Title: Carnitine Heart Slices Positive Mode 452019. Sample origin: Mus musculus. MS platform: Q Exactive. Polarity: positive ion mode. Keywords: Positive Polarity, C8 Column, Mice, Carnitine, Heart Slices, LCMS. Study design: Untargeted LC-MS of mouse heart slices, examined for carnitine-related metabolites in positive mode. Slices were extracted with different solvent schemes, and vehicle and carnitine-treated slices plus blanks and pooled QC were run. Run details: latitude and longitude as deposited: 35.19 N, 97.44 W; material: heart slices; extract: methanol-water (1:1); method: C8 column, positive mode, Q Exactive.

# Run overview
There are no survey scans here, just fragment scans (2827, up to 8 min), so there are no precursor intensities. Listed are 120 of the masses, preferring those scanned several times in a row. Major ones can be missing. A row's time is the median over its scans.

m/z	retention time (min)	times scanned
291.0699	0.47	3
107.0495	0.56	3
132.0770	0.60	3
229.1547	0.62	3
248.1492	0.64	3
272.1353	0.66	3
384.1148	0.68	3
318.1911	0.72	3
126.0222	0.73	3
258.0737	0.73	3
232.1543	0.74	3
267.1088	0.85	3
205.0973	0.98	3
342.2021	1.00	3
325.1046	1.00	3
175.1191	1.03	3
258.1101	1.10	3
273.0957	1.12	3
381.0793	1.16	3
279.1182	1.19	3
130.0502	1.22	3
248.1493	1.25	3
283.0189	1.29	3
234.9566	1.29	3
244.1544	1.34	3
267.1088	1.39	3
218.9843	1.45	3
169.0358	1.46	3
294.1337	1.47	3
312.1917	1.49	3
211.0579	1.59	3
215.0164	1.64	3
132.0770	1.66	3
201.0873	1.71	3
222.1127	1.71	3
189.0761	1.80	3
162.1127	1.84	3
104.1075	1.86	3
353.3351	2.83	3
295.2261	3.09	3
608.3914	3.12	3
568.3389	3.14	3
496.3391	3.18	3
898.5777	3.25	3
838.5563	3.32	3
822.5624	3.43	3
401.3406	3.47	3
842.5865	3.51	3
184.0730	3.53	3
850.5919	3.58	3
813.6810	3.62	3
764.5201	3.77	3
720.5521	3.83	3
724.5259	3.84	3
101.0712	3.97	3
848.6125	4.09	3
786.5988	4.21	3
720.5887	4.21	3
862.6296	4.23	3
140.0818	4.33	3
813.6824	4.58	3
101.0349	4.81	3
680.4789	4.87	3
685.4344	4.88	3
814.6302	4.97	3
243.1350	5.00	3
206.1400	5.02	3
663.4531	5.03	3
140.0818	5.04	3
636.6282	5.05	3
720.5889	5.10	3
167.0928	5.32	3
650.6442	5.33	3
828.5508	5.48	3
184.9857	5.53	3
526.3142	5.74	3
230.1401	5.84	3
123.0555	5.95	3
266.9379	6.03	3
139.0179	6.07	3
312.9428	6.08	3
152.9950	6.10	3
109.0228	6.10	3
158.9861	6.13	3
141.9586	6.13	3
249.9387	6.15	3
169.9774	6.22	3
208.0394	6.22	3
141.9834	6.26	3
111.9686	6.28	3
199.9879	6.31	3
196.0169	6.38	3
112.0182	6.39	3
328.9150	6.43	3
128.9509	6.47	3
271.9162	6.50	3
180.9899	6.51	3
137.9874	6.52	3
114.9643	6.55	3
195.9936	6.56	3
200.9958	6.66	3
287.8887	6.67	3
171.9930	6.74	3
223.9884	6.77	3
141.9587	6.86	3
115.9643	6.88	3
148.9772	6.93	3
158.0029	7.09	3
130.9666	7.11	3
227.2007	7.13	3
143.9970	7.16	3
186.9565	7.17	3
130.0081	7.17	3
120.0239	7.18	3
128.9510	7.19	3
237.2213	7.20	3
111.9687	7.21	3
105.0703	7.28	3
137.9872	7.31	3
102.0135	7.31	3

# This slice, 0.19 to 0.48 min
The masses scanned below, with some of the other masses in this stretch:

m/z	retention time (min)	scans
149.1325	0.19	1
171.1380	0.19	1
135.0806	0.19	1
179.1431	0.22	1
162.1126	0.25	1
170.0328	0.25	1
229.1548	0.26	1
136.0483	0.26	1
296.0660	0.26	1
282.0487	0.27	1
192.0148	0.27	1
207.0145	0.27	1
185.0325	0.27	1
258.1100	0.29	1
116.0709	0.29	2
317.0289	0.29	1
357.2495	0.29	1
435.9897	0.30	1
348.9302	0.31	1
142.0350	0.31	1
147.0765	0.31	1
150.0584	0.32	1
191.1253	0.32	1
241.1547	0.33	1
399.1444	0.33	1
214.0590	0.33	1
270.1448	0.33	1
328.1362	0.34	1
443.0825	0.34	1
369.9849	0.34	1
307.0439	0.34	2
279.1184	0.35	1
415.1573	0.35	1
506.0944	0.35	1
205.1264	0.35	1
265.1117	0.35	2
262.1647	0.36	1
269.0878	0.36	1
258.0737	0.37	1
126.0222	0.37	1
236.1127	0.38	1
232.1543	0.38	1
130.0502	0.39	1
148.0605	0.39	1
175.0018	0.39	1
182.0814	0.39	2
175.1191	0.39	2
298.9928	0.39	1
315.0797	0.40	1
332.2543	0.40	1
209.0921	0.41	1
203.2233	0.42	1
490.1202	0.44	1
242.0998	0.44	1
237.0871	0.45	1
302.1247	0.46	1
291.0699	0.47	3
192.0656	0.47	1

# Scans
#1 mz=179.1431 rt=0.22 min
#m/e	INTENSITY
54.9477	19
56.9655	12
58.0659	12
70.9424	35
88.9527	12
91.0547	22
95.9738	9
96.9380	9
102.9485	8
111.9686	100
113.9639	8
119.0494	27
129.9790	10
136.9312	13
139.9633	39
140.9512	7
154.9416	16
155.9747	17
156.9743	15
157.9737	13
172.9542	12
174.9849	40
Composition C12H19O+; not identified further. A better scan would help confirm this. Some main peaks are unassigned, so the spectrum may be mixed.

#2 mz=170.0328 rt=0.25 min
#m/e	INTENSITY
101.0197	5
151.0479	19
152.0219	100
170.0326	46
Tentatively Creatine, CN(CC(=O)O)C(=N)N (C4H9N3O2, [M+K]+). This ion alone may not settle the call.
Fragment ions: m/z 152.0219 C4H7KN3O+ loss of H2O; m/z 170.0326 C4H9KN3O2+ (precursor)

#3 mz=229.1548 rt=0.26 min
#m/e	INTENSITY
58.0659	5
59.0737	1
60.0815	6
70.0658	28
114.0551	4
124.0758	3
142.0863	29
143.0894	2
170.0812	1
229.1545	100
Likely Tmap, CC(C(=O)N1CCCC1C(=O)[O-])[N+](C)(C)C (C11H21N2O3, [M]+).
Fragment ions: m/z 58.0659 C3H8N+; m/z 60.0815 C3H10N+ protonated trimethylamine; m/z 70.0658 C4H8N+ pyrrolinium (proline/pyrrolidine immonium); m/z 114.0551 C5H8NO2+; m/z 124.0758 C7H10NO+; m/z 142.0863 C7H12NO2+ loss of C4H9NO; m/z 170.0812 C8H12NO3+ loss of C3H9N; m/z 229.1545 C11H21N2O3+ (precursor)
Candidates for C11H20N2O3 [M]+, with the chance of each: Tmap, CC(C(=O)N1CCCC1C(=O)[O-])[N+](C)(C)C: 0.71; something else: 0.29

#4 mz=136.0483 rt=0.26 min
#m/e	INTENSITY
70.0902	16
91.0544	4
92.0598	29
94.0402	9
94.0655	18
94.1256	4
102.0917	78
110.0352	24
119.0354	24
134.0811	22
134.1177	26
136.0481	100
Tentative composition C4H7N3NaO+. This ion alone may not settle the call.

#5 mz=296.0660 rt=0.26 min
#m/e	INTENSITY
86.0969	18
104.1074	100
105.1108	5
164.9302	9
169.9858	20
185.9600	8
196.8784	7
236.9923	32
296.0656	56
Likely Glycero-3-phosphocholine, C[N+](C)(C)CCOP(=O)([O-])OCC(O)CO (C8H20NO6P, [M+K]+).
Fragment ions: m/z 86.0969 C5H12N+; m/z 104.1074 C5H14NO+ choline; m/z 236.9923 C5H11KO6P+ (piece *CCOP(=O)([O-])OCC(O)CO); m/z 296.0656 C8H20KNO6P+ (precursor)
Candidates for C8H20NO6P [M+K]+, with the chance of each: Glycero-3-phosphocholine, C[N+](C)(C)CCOP(=O)([O-])OCC(O)CO: 0.80; something else: 0.20

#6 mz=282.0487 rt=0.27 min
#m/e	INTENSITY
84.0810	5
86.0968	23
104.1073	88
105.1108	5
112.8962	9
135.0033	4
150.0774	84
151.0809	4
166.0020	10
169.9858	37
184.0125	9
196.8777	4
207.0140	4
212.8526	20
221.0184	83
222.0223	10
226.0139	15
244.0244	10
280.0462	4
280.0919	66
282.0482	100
No confident match or formula.

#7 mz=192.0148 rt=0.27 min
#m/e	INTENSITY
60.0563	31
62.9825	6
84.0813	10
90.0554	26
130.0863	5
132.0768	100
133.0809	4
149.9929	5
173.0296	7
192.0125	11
Unassigned.

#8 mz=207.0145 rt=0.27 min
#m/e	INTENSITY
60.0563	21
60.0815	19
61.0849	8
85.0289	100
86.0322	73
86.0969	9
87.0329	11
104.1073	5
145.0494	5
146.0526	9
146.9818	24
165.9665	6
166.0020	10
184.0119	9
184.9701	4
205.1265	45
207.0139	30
Not annotated.

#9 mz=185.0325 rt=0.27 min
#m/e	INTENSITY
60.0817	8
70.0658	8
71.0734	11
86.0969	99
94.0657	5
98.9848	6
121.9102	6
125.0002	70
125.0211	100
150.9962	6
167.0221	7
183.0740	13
Tentative composition C5H10KN2O3+. This ion alone may not settle the call.

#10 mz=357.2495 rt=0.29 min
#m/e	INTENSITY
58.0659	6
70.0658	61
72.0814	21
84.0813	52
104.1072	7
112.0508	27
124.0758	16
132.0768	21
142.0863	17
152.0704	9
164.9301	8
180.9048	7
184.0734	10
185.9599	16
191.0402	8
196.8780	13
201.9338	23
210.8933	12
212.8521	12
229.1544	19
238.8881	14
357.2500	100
Low-mass fragments fit 112.0508 C4H6N3O+, 104.1072 C5H14NO+, 84.0813 C5H10N+, 72.0814 C4H10N+, 70.0658 C4H8N+, 58.0659 C3H8N+. Often a marker: 84.0813 (lysine or pipecolate immonium), 70.0658 (proline immonium); isomers are possible. Formula candidates: C17H33N4O4+ 0.12.

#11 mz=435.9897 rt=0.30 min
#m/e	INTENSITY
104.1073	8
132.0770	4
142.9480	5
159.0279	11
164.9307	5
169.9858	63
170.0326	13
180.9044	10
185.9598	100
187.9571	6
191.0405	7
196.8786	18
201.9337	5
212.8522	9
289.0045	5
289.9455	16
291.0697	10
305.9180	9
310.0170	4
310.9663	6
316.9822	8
Reads as inorganic or metal-containing ion.

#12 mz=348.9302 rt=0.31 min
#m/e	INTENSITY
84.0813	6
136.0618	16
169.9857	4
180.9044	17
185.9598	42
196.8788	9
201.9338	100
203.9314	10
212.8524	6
Reads as inorganic or metal-containing ion.

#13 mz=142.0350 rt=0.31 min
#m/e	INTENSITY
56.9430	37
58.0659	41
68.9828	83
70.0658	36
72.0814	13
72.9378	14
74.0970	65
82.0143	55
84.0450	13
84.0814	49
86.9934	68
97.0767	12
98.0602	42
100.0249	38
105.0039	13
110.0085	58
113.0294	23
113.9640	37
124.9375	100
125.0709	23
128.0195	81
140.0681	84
Reads as inorganic or metal-containing ion. A better scan would help confirm this.

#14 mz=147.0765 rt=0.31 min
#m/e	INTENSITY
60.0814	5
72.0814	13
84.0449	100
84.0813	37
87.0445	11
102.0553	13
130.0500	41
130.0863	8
Likely Glutamine, NC(=O)CCC(N)C(=O)O (C5H10N2O3, [M+H]+).
Fragment ions: m/z 60.0814 C3H10N+ loss of C2HNO3; m/z 72.0814 C4H10N+ loss of CHNO3; m/z 84.0449 C4H6NO+ loss of CH5NO2; m/z 87.0445 C4H7O2+ loss of CH4N2O; m/z 102.0553 C4H8NO2+ loss of CH3NO; m/z 130.0500 C5H8NO3+ loss of NH3
Candidates for C5H10N2O3 [M+H]+, with the chance of each: Glutamine, NC(=O)CCC(N)C(=O)O: 0.89; something else: 0.11

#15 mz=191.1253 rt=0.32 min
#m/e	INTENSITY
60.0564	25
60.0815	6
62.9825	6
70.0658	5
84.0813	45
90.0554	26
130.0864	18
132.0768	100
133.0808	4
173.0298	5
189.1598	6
Low-mass fragments fit 84.0813 C5H10N+. Often a marker: 84.0813 (lysine or pipecolate immonium); isomers are possible.

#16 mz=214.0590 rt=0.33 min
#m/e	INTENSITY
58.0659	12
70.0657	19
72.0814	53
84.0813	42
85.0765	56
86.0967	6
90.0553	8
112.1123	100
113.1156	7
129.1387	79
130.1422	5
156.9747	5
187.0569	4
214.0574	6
Tentative composition C6H13KN3O3+. The call may need more than this one scan.
Fragment ions: m/z 58.0659 C3H8N+; m/z 70.0657 C4H8N+; m/z 72.0814 C4H10N+; m/z 84.0813 C5H10N+; m/z 85.0765 C4H9N2+; m/z 86.0967 C5H12N+; m/z 90.0553 C3H8NO2+; m/z 214.0574 C6H13KN3O3+ (precursor)

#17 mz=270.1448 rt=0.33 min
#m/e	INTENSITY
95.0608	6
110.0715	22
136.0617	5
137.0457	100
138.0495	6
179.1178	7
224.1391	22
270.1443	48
Tentative composition C12H20N3O4+.

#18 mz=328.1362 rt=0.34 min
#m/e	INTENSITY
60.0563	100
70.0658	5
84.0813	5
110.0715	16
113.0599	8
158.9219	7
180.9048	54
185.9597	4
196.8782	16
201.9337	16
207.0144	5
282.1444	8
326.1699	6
Low-mass fragments fit 110.0715 C5H8N3+, 84.0813 C5H10N+, 70.0658 C4H8N+. Often a marker: 110.0715 (histidine immonium); isomers are possible.

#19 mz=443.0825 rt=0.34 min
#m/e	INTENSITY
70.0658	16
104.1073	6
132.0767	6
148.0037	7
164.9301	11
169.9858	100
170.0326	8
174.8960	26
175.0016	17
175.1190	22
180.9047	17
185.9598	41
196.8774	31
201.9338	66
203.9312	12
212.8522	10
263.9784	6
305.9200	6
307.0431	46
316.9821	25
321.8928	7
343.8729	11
Reads as inorganic or metal-containing ion.

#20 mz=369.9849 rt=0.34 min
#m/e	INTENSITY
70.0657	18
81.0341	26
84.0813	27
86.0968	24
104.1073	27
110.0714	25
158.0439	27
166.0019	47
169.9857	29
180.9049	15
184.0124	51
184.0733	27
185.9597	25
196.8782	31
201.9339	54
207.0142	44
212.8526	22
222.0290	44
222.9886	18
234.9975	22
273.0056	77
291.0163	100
Low-mass fragments fit 110.0714 C5H8N3+, 104.1073 C5H14NO+, 86.0968 C5H12N+, 84.0813 C5H10N+, 81.0341 C5H5O+, 70.0657 C4H8N+. Often a marker: 110.0714 (histidine immonium), 104.1073 (choline), 84.0813 (lysine or pipecolate immonium); isomers are possible.

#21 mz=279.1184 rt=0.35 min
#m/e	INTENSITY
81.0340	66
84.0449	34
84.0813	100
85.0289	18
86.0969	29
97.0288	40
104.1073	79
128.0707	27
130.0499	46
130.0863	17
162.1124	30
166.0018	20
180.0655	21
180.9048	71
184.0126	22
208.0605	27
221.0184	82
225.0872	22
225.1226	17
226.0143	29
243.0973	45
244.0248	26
Mass differences fit 3 H2O to 225.0872. Low-mass fragments fit 130.0499 C5H8NO3+, 104.1073 C5H14NO+, 86.0969 C5H12N+, 85.0289 C4H5O2+, 84.0813 C5H10N+, 84.0449 C4H6NO+, 81.0340 C5H5O+. Often a marker: 104.1073 (choline), 86.0969 (leucine or isoleucine immonium), 84.0813 (lysine or pipecolate immonium); isomers are possible.

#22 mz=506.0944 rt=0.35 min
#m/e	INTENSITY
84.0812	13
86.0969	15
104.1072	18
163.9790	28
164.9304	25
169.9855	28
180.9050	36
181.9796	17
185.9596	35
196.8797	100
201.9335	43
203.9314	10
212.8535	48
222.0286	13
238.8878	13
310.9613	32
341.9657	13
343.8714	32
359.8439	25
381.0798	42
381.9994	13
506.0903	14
Reads as inorganic or metal-containing ion.

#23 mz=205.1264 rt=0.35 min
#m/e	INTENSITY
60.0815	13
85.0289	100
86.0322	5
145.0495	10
Composition C9H18NO4+; not identified further. The selected precursor is its M+1 isotope peak.

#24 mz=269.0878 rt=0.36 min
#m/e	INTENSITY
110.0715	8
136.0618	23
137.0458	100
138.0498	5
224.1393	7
Likely Inosine, O=c1nc[nH]c2c1ncn2C1OC(CO)C(O)C1O (C10H12N4O5, [M+H]+).
Fragment ions: m/z 110.0715 C5H8N3+; m/z 136.0618 C4H10NO4+; m/z 137.0458 C5H5N4O+ (piece *n1cnc2c(=O)nc[nH]c21)
Candidates for C10H12N4O5 [M+H]+, with the chance of each: Inosine, O=c1nc[nH]c2c1ncn2C1OC(CO)C(O)C1O: 0.89; something else: 0.11

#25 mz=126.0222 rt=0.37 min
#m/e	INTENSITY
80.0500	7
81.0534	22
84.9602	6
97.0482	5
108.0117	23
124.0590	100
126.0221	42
Composition C2H8NO3S+; not identified further. Some main peaks are unassigned, so the spectrum may be mixed.

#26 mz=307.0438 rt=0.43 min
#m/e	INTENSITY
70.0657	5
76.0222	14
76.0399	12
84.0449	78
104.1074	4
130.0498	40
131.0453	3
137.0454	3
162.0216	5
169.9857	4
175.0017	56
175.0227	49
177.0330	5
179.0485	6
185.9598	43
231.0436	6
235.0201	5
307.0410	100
Elutes with scan 24, and together they fit one molecule, C10H12N4O5, as [M+H]+ there and [M+K]+ here. Going by this scan only: Mass differences fit C5H8O4 to 175.0017. Low-mass fragments fit 130.0498 C5H8NO3+, 84.0449 C4H6NO+, 76.0399 C2H6NO2+, 70.0657 C4H8N+. Often a marker: 84.0449 (glutamate or glutamine fragment); isomers are possible. Formula candidates: C8H12N4O7P+ 0.17.

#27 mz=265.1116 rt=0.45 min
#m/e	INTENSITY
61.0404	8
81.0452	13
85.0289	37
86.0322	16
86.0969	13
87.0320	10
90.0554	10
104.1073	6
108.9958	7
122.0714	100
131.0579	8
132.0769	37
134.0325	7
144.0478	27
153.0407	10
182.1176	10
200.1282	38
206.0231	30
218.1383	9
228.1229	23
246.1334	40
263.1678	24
Composition C12H17N4OS+; not identified further. Some main peaks are unassigned, so the spectrum may be mixed.

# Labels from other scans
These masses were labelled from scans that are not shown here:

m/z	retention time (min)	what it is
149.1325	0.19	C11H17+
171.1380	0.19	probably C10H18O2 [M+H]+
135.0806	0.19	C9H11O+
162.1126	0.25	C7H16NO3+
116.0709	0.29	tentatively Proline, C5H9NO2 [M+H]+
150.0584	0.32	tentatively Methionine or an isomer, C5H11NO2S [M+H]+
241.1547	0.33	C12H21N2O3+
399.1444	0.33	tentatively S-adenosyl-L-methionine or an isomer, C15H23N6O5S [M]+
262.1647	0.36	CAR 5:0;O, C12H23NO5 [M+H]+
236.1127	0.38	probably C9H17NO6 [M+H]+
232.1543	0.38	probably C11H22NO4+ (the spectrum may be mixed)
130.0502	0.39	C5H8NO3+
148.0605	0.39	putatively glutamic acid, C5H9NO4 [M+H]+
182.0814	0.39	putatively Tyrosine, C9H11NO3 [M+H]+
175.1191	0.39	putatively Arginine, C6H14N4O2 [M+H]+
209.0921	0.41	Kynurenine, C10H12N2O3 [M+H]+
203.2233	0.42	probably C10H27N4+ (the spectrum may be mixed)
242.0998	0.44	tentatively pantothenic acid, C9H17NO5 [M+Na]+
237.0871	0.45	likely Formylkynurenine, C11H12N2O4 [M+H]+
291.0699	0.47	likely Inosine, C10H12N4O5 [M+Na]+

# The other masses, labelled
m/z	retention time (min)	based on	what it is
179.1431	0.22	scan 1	probably C12H19O+ (the spectrum may be mixed)
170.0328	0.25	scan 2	tentatively Creatine, C4H9N3O2 [M+K]+
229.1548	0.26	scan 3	likely Tmap, C11H21N2O3 [M]+
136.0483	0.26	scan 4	tentatively C4H7N3NaO+
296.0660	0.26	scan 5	likely Glycero-3-phosphocholine, C8H20NO6P [M+K]+
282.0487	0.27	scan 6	unassigned
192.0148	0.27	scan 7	unassigned
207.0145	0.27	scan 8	unassigned
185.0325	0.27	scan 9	tentatively C5H10KN2O3+
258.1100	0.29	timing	probably [M+H]+ of the molecule that gives 296.0660 (likely Glycero-3-phosphocholine)
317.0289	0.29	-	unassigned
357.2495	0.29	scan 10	unassigned
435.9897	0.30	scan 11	probably an inorganic or metal-containing ion
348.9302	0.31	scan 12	probably an inorganic or metal-containing ion
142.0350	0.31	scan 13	probably an inorganic or metal-containing ion
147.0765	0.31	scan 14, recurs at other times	likely Glutamine, C5H10N2O3 [M+H]+ (perhaps background, or a peak's tail)
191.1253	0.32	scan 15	unassigned
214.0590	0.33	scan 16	tentatively C6H13KN3O3+
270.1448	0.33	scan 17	tentatively C12H20N3O4+
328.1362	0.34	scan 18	unassigned
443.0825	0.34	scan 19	probably an inorganic or metal-containing ion
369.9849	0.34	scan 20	unassigned
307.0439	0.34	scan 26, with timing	probably [M+K]+ of the molecule that gives 269.0878 (likely Inosine)
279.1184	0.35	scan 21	unassigned
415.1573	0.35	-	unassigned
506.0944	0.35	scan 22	probably an inorganic or metal-containing ion
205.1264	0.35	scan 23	perhaps an isotope peak of C9H18NO4+
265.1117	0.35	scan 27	probably C12H17N4OS+ (the spectrum may be mixed)
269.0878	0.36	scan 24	likely Inosine, C10H12N4O5 [M+H]+
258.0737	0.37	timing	probably [M+K]+ of the molecule that gives 242.0998 (tentatively pantothenic acid)
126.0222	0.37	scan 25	probably C2H8NO3S+ (the spectrum may be mixed)
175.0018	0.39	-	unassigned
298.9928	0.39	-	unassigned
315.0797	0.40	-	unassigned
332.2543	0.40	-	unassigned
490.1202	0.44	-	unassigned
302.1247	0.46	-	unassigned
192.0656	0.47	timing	probably [M+H-NH3]+ of the molecule that gives 209.0921 (Kynurenine)

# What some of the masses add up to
- At 0.26 min, 2 masses probably come from one molecule, likely Glycero-3-phosphocholine (C8H20NO6P): 296.0660 [M+K]+ and 258.1100 [M+H]+.
- At 0.36 min, 2 masses probably come from one molecule, likely Inosine (C10H12N4O5): 269.0878 [M+H]+ and 307.0439 [M+K]+.
- At 0.41 min, 2 masses probably come from one molecule, Kynurenine (C10H12N2O3): 209.0921 [M+H]+ and 192.0656 [M+H-NH3]+.
- At 0.44 min, 2 masses probably come from one molecule, tentatively pantothenic acid (C9H17NO5): 242.0998 [M+Na]+ and 258.0737 [M+K]+.